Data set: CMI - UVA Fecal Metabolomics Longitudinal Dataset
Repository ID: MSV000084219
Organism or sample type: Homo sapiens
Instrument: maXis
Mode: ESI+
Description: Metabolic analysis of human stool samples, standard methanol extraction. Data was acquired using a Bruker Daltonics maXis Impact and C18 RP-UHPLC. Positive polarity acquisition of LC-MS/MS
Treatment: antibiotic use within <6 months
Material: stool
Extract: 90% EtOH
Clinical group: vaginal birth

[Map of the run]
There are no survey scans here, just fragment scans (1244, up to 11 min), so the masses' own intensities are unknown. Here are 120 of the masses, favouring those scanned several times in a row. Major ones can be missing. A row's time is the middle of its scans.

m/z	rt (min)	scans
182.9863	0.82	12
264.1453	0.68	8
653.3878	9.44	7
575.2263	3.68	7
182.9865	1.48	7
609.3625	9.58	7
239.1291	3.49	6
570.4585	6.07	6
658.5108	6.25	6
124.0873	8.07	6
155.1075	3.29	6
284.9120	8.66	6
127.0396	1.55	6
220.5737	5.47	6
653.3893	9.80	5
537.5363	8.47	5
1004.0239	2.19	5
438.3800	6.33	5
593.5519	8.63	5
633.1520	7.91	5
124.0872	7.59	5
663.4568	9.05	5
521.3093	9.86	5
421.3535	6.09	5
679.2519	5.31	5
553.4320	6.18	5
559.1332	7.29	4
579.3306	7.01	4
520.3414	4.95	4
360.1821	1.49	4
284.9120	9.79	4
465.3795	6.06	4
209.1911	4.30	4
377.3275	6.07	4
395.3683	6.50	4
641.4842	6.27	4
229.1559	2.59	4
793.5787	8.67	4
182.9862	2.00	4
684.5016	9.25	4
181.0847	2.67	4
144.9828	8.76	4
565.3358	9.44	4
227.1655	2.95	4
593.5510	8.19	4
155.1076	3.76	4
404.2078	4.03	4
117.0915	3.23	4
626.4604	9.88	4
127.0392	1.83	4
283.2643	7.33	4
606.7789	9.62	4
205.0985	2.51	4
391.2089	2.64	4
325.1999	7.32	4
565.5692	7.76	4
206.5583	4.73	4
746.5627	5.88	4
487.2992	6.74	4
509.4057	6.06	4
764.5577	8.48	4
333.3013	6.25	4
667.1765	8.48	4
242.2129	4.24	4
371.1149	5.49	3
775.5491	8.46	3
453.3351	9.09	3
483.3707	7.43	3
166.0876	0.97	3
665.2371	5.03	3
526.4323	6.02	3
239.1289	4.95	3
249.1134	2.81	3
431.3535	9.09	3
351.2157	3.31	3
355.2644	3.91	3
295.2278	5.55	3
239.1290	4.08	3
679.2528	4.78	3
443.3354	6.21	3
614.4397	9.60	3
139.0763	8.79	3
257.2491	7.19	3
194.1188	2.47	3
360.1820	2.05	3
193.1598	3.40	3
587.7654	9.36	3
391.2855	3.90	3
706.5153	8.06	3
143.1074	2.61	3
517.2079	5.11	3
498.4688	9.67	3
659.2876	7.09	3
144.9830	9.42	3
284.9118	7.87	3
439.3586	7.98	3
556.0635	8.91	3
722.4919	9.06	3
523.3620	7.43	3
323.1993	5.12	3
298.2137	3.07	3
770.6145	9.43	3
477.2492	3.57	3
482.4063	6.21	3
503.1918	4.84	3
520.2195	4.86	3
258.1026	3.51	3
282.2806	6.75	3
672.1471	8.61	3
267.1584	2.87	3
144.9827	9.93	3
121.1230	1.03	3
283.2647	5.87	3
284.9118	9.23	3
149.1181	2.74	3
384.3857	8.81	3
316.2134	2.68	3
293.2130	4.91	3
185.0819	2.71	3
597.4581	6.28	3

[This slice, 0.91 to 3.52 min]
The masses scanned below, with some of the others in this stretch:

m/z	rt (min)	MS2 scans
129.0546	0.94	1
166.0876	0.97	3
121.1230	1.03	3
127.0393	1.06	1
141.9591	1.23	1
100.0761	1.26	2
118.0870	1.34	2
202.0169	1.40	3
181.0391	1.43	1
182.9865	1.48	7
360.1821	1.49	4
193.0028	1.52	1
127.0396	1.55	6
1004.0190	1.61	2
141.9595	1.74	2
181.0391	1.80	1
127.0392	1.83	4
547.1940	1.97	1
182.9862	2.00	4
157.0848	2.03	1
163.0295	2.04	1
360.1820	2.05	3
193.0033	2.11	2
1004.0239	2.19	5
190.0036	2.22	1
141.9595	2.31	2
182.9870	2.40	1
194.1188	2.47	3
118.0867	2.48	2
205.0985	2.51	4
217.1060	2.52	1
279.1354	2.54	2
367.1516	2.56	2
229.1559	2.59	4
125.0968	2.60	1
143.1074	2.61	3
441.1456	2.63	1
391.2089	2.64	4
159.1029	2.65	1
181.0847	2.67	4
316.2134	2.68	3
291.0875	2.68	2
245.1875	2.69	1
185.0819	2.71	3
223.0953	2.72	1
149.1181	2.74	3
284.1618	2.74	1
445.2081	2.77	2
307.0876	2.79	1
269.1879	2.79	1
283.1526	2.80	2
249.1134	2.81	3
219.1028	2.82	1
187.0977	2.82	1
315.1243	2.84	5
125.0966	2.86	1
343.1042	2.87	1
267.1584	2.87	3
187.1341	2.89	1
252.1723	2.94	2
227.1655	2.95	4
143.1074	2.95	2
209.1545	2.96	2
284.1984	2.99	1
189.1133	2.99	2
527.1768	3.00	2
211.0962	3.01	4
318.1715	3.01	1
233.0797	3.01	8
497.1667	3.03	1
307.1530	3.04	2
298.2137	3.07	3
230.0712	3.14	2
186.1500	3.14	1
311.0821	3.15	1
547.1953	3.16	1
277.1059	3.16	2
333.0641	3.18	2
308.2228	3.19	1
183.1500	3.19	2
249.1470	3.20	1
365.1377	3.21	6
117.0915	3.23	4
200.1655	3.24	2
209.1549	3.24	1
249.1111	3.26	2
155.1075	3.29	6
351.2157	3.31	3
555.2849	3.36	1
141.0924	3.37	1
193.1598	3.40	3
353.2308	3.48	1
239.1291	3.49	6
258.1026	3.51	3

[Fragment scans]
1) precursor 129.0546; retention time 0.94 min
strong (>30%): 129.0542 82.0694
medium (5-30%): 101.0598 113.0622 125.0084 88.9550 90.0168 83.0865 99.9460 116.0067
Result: Tentative composition C6H9O3+. This spectrum alone may not be enough to confirm it. Much of the strong signal is not assigned to this ion.

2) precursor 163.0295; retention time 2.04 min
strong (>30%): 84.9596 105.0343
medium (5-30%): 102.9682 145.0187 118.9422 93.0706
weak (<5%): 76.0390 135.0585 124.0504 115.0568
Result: Reads as inorganic or metal-containing ion. Confidence 0.80.

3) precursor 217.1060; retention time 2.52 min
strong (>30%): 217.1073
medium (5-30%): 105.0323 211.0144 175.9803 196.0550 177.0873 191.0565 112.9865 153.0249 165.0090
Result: Unknown.

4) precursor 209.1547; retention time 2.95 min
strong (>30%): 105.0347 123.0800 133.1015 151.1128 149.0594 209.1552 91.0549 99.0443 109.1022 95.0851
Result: C13H21O2+; most likely C13H20O2 as [M+H]+. No structure assigned. Confidence 0.85.
Assigned peaks:
209.1552 precursor
151.1128 C10H15O+
133.1015 C10H13+
123.0800 C8H11O+
109.1022 C8H13+
105.0347 C7H5O+
99.0443 C5H7O2+
95.0851 C7H11+
91.0549 C7H7+
Possible structures for C13H20O2 [M+H]+ (probability):
CC(=O)C=CC12OC1(C)CCCC2(C)C (40%)
not listed (60%)

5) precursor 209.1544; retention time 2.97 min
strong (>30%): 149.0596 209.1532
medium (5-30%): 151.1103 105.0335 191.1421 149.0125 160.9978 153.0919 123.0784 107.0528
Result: Tentative composition C13H21O2+. Much of the strong signal is not assigned to this ion.

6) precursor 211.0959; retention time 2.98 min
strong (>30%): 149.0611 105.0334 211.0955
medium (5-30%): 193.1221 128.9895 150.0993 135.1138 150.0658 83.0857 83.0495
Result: Fragments with one fitting formula: 83.0857 C6H11+. Ranked ion formulas (unconfirmed): C11H15O4+ 0.24.

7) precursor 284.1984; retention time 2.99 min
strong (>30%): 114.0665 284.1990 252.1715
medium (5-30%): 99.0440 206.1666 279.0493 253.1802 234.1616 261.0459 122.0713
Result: Tentative composition C14H26N3O3+. This scan alone may not settle the call. Confidence 0.62.
Assigned peaks:
284.1990 precursor
253.1802 C13H23N3O2+•
252.1715 C13H22N3O2+
234.1616 C13H20N3O+
206.1666 C12H20N3+
122.0713 C6H8N3+
114.0665 C4H8N3O+
99.0440 C5H7O2+

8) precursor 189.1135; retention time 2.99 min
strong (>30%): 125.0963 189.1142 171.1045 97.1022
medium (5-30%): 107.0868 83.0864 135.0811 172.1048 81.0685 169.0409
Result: Tentatively Azelaic acid, O=C(O)CCCCCCCC(=O)O (C9H16O4, [M+H]+). Confidence 0.63. Likely class: Fatty Acyls. This scan alone may not settle the call.
Assigned peaks:
189.1142 precursor
135.0811 C9H11O+
125.0963 C8H13O+
107.0868 C8H11+
97.1022 C7H13+
83.0864 C6H11+
Possible structures for C9H16O4 [M+H]+ (probability):
Azelaic acid, O=C(O)CCCCCCCC(=O)O (63%)
not listed (37%)

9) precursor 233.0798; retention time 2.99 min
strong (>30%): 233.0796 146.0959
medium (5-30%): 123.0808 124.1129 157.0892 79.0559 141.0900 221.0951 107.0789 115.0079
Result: Tentative composition C11H14NaO4+. This ion alone may not settle the call.

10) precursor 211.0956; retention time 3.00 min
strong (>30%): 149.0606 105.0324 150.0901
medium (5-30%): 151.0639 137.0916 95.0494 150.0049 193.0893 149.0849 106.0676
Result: Unassigned.

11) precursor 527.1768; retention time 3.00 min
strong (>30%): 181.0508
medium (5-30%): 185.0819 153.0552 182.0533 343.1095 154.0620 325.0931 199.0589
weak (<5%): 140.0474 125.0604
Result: Tentatively COc1cc(C(=O)OCC2OC(Oc3cc(OC)c(OC)c(OC)c3)C(O)C(O)C2O)cc(OC)c1O or a related isomer (C24H30O13, [M+H]+). Confidence 0.53. Likely class: Tannins.
Assigned peaks:
325.0931 C15H17O8+
185.0819 C9H13O4+
181.0508 C9H9O4+
153.0552 C8H9O3+
125.0604 C7H9O2+
Possible structures for C24H30O13 [M+H]+ (probability):
COc1cc(C(=O)OCC2OC(Oc3cc(OC)c(OC)c(OC)c3)C(O)C(O)C2O)cc(OC)c1O (12%)
COc1cc(OC)c(OC2OC(COC(=O)c3cc(OC)c(O)c(OC)c3)C(O)C(O)C2O)c(OC)c1 (in silico) (4%)
not listed (84%)

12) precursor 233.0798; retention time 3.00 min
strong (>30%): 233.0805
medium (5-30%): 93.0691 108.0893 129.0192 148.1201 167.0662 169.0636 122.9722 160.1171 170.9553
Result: Neutral losses: CH2O2 + H2O to 169.0636.

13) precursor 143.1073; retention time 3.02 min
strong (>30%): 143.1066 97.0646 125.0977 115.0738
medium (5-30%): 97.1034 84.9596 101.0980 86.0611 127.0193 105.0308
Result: C8H15O2+; most likely C8H14O2 as [M+H]+. No structure assigned.

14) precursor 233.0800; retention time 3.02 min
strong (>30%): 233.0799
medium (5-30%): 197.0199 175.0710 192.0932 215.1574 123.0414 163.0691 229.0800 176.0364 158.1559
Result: Tentative composition C11H14NaO4+. This ion alone may not settle the call.

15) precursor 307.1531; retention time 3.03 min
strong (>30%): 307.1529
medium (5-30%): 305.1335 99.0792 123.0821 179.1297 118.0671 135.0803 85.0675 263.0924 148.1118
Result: Tentative composition C15H24NaO5+. This scan alone may not settle the call.

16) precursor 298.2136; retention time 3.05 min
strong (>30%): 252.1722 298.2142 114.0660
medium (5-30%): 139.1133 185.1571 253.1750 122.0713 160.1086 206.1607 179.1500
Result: Neutral losses: C2H6O to 252.1722. Fragments with one fitting formula: 139.1133 C9H15O+, 122.0713 C6H8N3+, 114.0660 C4H8N3O+. Ranked ion formulas (unconfirmed): C15H28N3O3+ 0.27.

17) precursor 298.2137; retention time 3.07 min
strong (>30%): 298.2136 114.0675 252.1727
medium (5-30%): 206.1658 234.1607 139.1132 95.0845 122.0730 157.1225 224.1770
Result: Neutral losses: C2H6O to 252.1727. Fragments with one fitting formula: 139.1132 C9H15O+. Ranked ion formulas (unconfirmed): C15H28N3O3+ 0.11.

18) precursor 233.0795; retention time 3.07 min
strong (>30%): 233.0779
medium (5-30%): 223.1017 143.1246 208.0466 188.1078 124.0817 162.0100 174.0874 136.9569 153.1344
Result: Tentative composition C11H14NaO4+. This ion alone may not settle the call.

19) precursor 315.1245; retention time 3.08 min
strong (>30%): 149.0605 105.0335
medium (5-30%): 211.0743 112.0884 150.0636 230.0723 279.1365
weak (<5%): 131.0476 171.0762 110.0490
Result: Likely Diethylene glycol dibenzoate, O=C(OCCOCCOC(=O)c1ccccc1)c1ccccc1 or a close isomer (C18H18O5, [M+H]+). Confidence 0.82.
Assigned peaks:
230.0723 C17H10O+•
149.0605 C9H9O2+
105.0335 C7H5O+
Possible structures for C18H18O5 [M+H]+ (probability):
Diethylene glycol dibenzoate, O=C(OCCOCCOC(=O)c1ccccc1)c1ccccc1 (43%)
not listed (57%)

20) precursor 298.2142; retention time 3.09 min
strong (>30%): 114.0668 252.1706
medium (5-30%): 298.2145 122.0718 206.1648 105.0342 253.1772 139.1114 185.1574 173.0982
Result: Unassigned.

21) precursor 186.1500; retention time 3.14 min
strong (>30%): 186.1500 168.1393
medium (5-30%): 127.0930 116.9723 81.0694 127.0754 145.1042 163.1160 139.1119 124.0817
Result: Neutral losses: H2O to 168.1393.

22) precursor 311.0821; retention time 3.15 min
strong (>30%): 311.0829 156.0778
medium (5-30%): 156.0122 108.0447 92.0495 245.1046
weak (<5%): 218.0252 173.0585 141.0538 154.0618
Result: Likely Sulfadimethoxine, COc1cc(NS(=O)(=O)c2ccc(N)cc2)nc(OC)n1 (C12H14N4O4S, [M+H]+). Confidence 0.79. Likely class: Benzene and substituted derivatives.
Assigned peaks:
311.0829 precursor
245.1046 C12H13N4O2+
218.0252 C6H8N3O4S+
156.0778 C6H10N3O2+
156.0122 C6H6NO2S+
154.0618 C6H8N3O2+
108.0447 C6H6NO+
92.0495 C6H6N+
Possible structures for C12H14N4O4S [M+H]+ (probability):
Sulfadimethoxine, COc1cc(NS(=O)(=O)c2ccc(N)cc2)nc(OC)n1 (79%)
sulphamoprine, COc1cc(OC)nc(NS(=O)(=O)c2ccc(N)cc2)n1 (9%)
Sulfadoxine, COc1ncnc(NS(=O)(=O)c2ccc(N)cc2)c1OC (5%)
not listed (7%)

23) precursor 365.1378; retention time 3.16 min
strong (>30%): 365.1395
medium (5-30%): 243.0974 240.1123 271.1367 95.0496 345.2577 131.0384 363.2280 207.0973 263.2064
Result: Tentative composition C20H22NaO5+. This scan alone may not settle the call.

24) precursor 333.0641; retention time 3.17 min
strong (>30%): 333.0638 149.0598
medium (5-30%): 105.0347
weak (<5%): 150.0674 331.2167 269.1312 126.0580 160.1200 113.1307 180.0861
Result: Comes out with scan 22, and together they fit one molecule, C12H14N4O4S, as [M+H]+ there and [M+Na]+ here. Tentatively Sulfadimethoxine, COc1cc(NS(=O)(=O)c2ccc(N)cc2)nc(OC)n1 (C12H14N4O4S, [M+Na]+). This ion alone may not settle the call. Confidence 0.50.
Assigned peaks:
333.0638 precursor
150.0674 C7H8N3O+
149.0598 C9H9O2+
105.0347 C7H5O+

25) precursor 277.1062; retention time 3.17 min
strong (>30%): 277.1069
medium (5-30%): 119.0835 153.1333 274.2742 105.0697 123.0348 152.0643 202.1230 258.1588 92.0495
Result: Tentative composition C13H18NaO5+. This ion alone may not settle the call.

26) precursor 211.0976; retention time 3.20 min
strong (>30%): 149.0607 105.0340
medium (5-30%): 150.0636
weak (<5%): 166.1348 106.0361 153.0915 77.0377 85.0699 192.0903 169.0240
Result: Tentatively 2-(2-Hydroxyethoxy)ethyl benzoate, O=C(OCCOCCO)c1ccccc1 (C11H14O4, [M+H]+). Confidence 0.68. Likely class: Benzene and substituted derivatives. This scan alone may not settle the call.
Assigned peaks:
149.0607 C9H9O2+
105.0340 C7H5O+
Possible structures for C11H14O4 [M+H]+ (probability):
2-(2-Hydroxyethoxy)ethyl benzoate, O=C(OCCOCCO)c1ccccc1 (68%)
not listed (32%)

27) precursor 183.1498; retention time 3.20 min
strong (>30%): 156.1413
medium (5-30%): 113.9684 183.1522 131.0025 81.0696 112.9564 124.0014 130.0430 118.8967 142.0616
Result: The ion is C10H19N2O+. This scan alone may not settle the call. Much of the strong signal is not assigned to this ion.

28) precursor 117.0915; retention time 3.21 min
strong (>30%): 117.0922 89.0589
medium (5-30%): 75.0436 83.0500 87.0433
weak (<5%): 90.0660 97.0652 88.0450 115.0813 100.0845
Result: The ion is C6H13O2+. This scan alone may not settle the call.

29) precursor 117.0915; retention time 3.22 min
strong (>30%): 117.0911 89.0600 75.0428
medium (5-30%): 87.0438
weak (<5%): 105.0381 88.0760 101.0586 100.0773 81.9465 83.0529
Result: C6H13O2+; most likely C6H12O2 as [M+H]+. No structure assigned. This scan alone may not settle the call. Confidence 0.84.
Assigned peaks:
117.0911 precursor
89.0600 C4H9O2+
87.0438 C4H7O2+
Possible structures for C6H12O2 [M+H]+ (probability):
hexanoate, CCCCCC(=O)O (34%)
Methyl pentanoate, CCCCC(=O)OC (10%)
2-ethylbutyric acid, CCC(CC)C(=O)O (6%)
4-Methylvaleric acid, CC(C)CCC(=O)O (4%)
2-Methylvaleric Acid, CCCC(C)C(=O)O (4%)
not listed (42%)

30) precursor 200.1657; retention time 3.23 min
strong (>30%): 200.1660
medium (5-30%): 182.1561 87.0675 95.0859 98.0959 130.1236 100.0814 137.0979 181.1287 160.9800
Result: Tentative composition C11H22NO2+.

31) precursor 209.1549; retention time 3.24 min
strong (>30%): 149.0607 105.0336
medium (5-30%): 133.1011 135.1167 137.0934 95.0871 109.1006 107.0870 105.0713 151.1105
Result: The ion is C13H21O2+. This scan alone may not settle the call. Much of the strong signal is not assigned to this ion.

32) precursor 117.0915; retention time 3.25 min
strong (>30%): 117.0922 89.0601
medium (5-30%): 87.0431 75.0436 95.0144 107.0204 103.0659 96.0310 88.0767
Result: C6H13O2+; most likely C6H12O2 as [M+H]+. No structure assigned.

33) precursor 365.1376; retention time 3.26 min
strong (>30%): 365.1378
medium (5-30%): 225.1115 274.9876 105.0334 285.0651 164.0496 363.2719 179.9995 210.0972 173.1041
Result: Tentative composition C20H22NaO5+. This scan alone may not settle the call.

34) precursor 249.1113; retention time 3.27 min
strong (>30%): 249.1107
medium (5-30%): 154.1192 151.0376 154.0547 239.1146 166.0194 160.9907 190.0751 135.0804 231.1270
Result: Tentative composition C12H18NaO4+. This scan alone may not settle the call.

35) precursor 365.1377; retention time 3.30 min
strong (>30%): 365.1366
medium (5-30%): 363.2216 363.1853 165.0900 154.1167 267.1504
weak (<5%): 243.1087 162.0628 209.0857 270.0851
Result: Tentative composition C20H22NaO5+. This scan alone may not settle the call.

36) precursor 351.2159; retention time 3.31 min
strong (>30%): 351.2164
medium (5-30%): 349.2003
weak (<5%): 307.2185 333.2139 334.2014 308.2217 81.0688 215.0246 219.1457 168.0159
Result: Tentative composition C18H32NaO5+. This scan alone may not settle the call.

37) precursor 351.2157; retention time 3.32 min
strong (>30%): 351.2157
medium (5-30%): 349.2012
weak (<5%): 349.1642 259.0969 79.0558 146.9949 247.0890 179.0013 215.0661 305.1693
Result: Tentative composition C18H32NaO5+. This scan alone may not settle the call.

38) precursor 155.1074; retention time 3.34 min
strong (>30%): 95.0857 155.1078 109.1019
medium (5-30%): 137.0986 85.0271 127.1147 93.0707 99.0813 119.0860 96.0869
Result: C9H15O2+; most likely C9H14O2 as [M+H]+. No structure assigned. Confidence 0.92. Likely class: Lactones. This scan alone may not settle the call.
Assigned peaks:
155.1078 precursor
119.0860 C9H11+
109.1019 C8H13+
99.0813 C6H11O+
95.0857 C7H11+
93.0707 C7H9+
Possible structures for C9H14O2 [M+H]+ (probability):
Octahydrocoumarin, trans-(-)-, O=C1CCC2CCCCC2O1 (30%)
5-pent-1-enyloxolan-2-one, CCCC=CC1CCC(=O)O1 (16%)
5-(3-methylbut-1-enyl)oxolan-2-one, CC(C)C=CC1CCC(=O)O1 (4%)
5-(2,2-dimethylcyclopropyl)oxolan-2-one, CC1(C)CC1C1CCC(=O)O1 (3%)
not listed (47%)

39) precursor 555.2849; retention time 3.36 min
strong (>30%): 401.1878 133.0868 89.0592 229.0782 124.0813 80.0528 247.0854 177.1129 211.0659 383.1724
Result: Fragments with one fitting formula: 133.0868 C6H13O3+, 89.0592 C4H9O2+. Often a marker: 133.0868 (polyethylene glycol unit), 89.0592 (polyethylene glycol unit); isomers are possible.

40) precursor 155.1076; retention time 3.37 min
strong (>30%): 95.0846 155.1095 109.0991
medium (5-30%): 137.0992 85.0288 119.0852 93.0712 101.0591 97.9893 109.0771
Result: Fragments with one fitting formula: 109.0771 C6H9N2+, 93.0712 C7H9+, 85.0288 C4H5O2+.

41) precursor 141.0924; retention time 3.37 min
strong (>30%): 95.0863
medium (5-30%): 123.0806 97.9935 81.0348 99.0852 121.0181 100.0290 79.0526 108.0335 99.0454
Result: Neutral losses: CH2O2 to 95.0863. Fragments with one fitting formula: 99.0454 C5H7O2+, 95.0863 C7H11+, 81.0348 C5H5O+.

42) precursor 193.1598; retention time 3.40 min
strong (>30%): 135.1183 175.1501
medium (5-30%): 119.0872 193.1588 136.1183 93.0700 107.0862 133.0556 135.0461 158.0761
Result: C13H21O+; most likely C13H20O as [M+H]+. No structure assigned. This scan alone may not settle the call. Confidence 0.72.
Assigned peaks:
193.1588 precursor
135.1183 C10H15+
107.0862 C8H11+
93.0700 C7H9+
Possible structures for C13H20O [M+H]+ (probability):
1-(3-methyl-6-prop-1-en-2-ylcyclohex-2-en-1-yl)propan-2-one, C=C(C)C1CCC(C)=CC1CC(C)=O (7%)
CC(=O)CCC1=C(C)C=CCC1(C)C (6%)
not listed (87%)

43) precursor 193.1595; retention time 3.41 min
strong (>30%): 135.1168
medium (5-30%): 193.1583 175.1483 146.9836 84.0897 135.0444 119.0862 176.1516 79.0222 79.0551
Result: C13H21O+; most likely C13H20O as [M+H]+. No structure assigned. Confidence 0.86.
Assigned peaks:
193.1583 precursor
175.1483 C13H19+
135.1168 C10H15+
119.0862 C9H11+
79.0551 C6H7+
Possible structures for C13H20O [M+H]+ (probability):
Ionone, CC(=O)C=CC1C(C)=CCCC1(C)C (22%)
beta-ionone, CC(=O)C=CC1=C(C)CCCC1(C)C (11%)
gamma-ionone, C=C1CCCC(C)(C)C1C=CC(C)=O (8%)
4-(3,5,6-trimethylcyclohex-2-en-1-yl)but-3-en-2-one, CC(=O)C=CC1C=C(C)CC(C)C1C (7%)
not listed (52%)

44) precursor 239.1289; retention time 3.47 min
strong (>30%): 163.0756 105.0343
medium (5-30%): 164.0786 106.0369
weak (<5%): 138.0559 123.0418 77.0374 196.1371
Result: C13H19O4+; most likely C13H18O4 as [M+H]+. No structure assigned. Confidence 0.92. Likely class: Benzene and substituted derivatives. This scan alone may not settle the call.
Assigned peaks:
163.0756 C10H11O2+
105.0343 C7H5O+
Possible structures for C13H18O4 [M+H]+ (probability):
1-(2-hydroxypropoxy)propan-2-yl benzoate, CC(O)COCC(C)OC(=O)c1ccccc1 (17%)
1-(1-hydroxypropan-2-yloxy)propan-2-yl benzoate, CC(CO)OCC(C)OC(=O)c1ccccc1 (8%)
2-(2-hydroxypropoxy)propyl benzoate, CC(O)COC(C)COC(=O)c1ccccc1 (8%)
3-(3-hydroxypropoxy)propyl benzoate, O=C(OCCCOCCCO)c1ccccc1 (5%)
2-(1-hydroxypropan-2-yloxy)propyl benzoate, CC(CO)OC(C)COC(=O)c1ccccc1 (4%)
not listed (58%)

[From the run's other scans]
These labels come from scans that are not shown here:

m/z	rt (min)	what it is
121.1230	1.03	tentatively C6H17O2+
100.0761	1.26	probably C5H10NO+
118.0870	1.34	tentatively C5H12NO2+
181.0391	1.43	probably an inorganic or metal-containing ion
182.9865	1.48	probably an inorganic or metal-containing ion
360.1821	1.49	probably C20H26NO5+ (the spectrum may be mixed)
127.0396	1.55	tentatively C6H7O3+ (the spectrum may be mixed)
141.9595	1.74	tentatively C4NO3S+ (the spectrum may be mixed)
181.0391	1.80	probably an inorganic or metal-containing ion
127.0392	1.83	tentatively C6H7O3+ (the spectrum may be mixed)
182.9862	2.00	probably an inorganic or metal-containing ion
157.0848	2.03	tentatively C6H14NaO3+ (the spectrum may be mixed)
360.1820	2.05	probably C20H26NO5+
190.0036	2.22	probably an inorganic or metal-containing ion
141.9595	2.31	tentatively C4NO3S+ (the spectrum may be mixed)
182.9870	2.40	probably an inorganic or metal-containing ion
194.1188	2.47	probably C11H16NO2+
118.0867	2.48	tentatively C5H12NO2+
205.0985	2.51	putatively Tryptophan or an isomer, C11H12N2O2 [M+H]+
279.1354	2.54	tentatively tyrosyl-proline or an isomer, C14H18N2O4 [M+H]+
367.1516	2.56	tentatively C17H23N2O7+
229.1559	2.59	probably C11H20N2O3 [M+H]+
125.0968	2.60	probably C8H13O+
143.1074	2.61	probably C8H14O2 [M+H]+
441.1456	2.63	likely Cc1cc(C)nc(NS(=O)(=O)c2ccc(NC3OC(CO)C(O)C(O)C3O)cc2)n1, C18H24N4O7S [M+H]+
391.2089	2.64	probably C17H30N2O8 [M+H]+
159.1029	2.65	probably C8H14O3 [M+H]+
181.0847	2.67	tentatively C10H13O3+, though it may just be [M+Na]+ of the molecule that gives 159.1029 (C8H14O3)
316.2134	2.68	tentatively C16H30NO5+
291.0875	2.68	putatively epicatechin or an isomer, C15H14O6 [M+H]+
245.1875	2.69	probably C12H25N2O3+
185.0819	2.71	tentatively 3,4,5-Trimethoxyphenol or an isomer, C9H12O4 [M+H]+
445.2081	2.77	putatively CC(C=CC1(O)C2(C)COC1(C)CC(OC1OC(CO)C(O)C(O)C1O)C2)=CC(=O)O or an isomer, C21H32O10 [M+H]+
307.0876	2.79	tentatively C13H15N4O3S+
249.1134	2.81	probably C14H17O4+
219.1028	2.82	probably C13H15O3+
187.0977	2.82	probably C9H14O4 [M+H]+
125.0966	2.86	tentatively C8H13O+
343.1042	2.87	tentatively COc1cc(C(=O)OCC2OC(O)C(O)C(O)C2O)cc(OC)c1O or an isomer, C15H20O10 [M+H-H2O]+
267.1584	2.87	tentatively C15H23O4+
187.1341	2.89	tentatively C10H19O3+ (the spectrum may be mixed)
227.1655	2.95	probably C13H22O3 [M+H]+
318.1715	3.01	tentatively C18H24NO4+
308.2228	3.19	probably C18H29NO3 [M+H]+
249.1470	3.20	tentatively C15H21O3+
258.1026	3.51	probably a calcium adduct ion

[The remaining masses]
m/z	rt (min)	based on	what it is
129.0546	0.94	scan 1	tentatively C6H9O3+ (the spectrum may be mixed)
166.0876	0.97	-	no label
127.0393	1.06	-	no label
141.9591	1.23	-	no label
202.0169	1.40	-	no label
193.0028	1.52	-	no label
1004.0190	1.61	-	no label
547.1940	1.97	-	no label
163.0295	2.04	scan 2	probably an inorganic or metal-containing ion
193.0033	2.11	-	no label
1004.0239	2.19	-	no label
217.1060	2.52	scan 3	no label
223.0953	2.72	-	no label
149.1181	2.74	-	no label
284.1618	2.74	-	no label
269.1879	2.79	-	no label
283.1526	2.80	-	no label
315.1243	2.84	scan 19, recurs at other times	likely Diethylene glycol dibenzoate or an isomer, C18H18O5 [M+H]+, usually a lab contaminant (perhaps background, or a peak's tail)
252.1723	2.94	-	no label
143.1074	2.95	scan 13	probably C8H14O2 [M+H]+
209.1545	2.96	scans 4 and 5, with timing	probably [M+H-H2O]+ of the molecule that gives 227.1655 (C13H22O3)
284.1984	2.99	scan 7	tentatively C14H26N3O3+
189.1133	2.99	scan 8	tentatively Azelaic acid, C9H16O4 [M+H]+
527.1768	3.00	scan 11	tentatively COc1cc(C(=O)OCC2OC(Oc3cc(OC)c(OC)c(OC)c3)C(O)C(O)C2O)cc(OC)c1O or an isomer, C24H30O13 [M+H]+
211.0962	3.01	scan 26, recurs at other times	tentatively 2-(2-Hydroxyethoxy)ethyl benzoate, C11H14O4 [M+H]+, usually a lab contaminant (perhaps background, or a peak's tail)
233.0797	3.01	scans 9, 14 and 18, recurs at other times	tentatively C11H14NaO4+ (perhaps background, or a peak's tail)
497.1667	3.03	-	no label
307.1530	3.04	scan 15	tentatively C15H24NaO5+
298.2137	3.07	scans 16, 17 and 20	no label
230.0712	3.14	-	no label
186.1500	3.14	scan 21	no label
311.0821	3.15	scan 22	likely Sulfadimethoxine, C12H14N4O4S [M+H]+, often an added standard
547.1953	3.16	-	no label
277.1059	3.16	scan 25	tentatively C13H18NaO5+
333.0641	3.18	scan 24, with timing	probably [M+Na]+ of the molecule that gives 311.0821 (likely Sulfadimethoxine), often an added standard
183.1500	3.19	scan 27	probably C10H19N2O+ (the spectrum may be mixed)
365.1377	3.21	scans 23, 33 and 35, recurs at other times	tentatively C20H22NaO5+ (perhaps background, or a peak's tail)
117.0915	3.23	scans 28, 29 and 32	probably C6H12O2 [M+H]+
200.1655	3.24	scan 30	tentatively C11H22NO2+
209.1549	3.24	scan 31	probably C13H21O2+ (the spectrum may be mixed)
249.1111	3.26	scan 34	tentatively C12H18NaO4+
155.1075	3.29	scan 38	probably C9H14O2 [M+H]+
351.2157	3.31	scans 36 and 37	tentatively C18H32NaO5+
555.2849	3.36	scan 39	no label
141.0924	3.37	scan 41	no label
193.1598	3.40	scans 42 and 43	probably C13H20O [M+H]+
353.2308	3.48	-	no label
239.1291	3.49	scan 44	probably C13H18O4 [M+H]+

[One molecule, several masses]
- At 2.95 min, 2 masses probably come from one molecule, C13H22O3: 227.1655 [M+H]+ and 209.1545 [M+H-H2O]+.
- At 3.15 min, 2 masses probably come from one molecule, likely Sulfadimethoxine (C12H14N4O4S), often an added standard: 311.0821 [M+H]+ and 333.0641 [M+Na]+.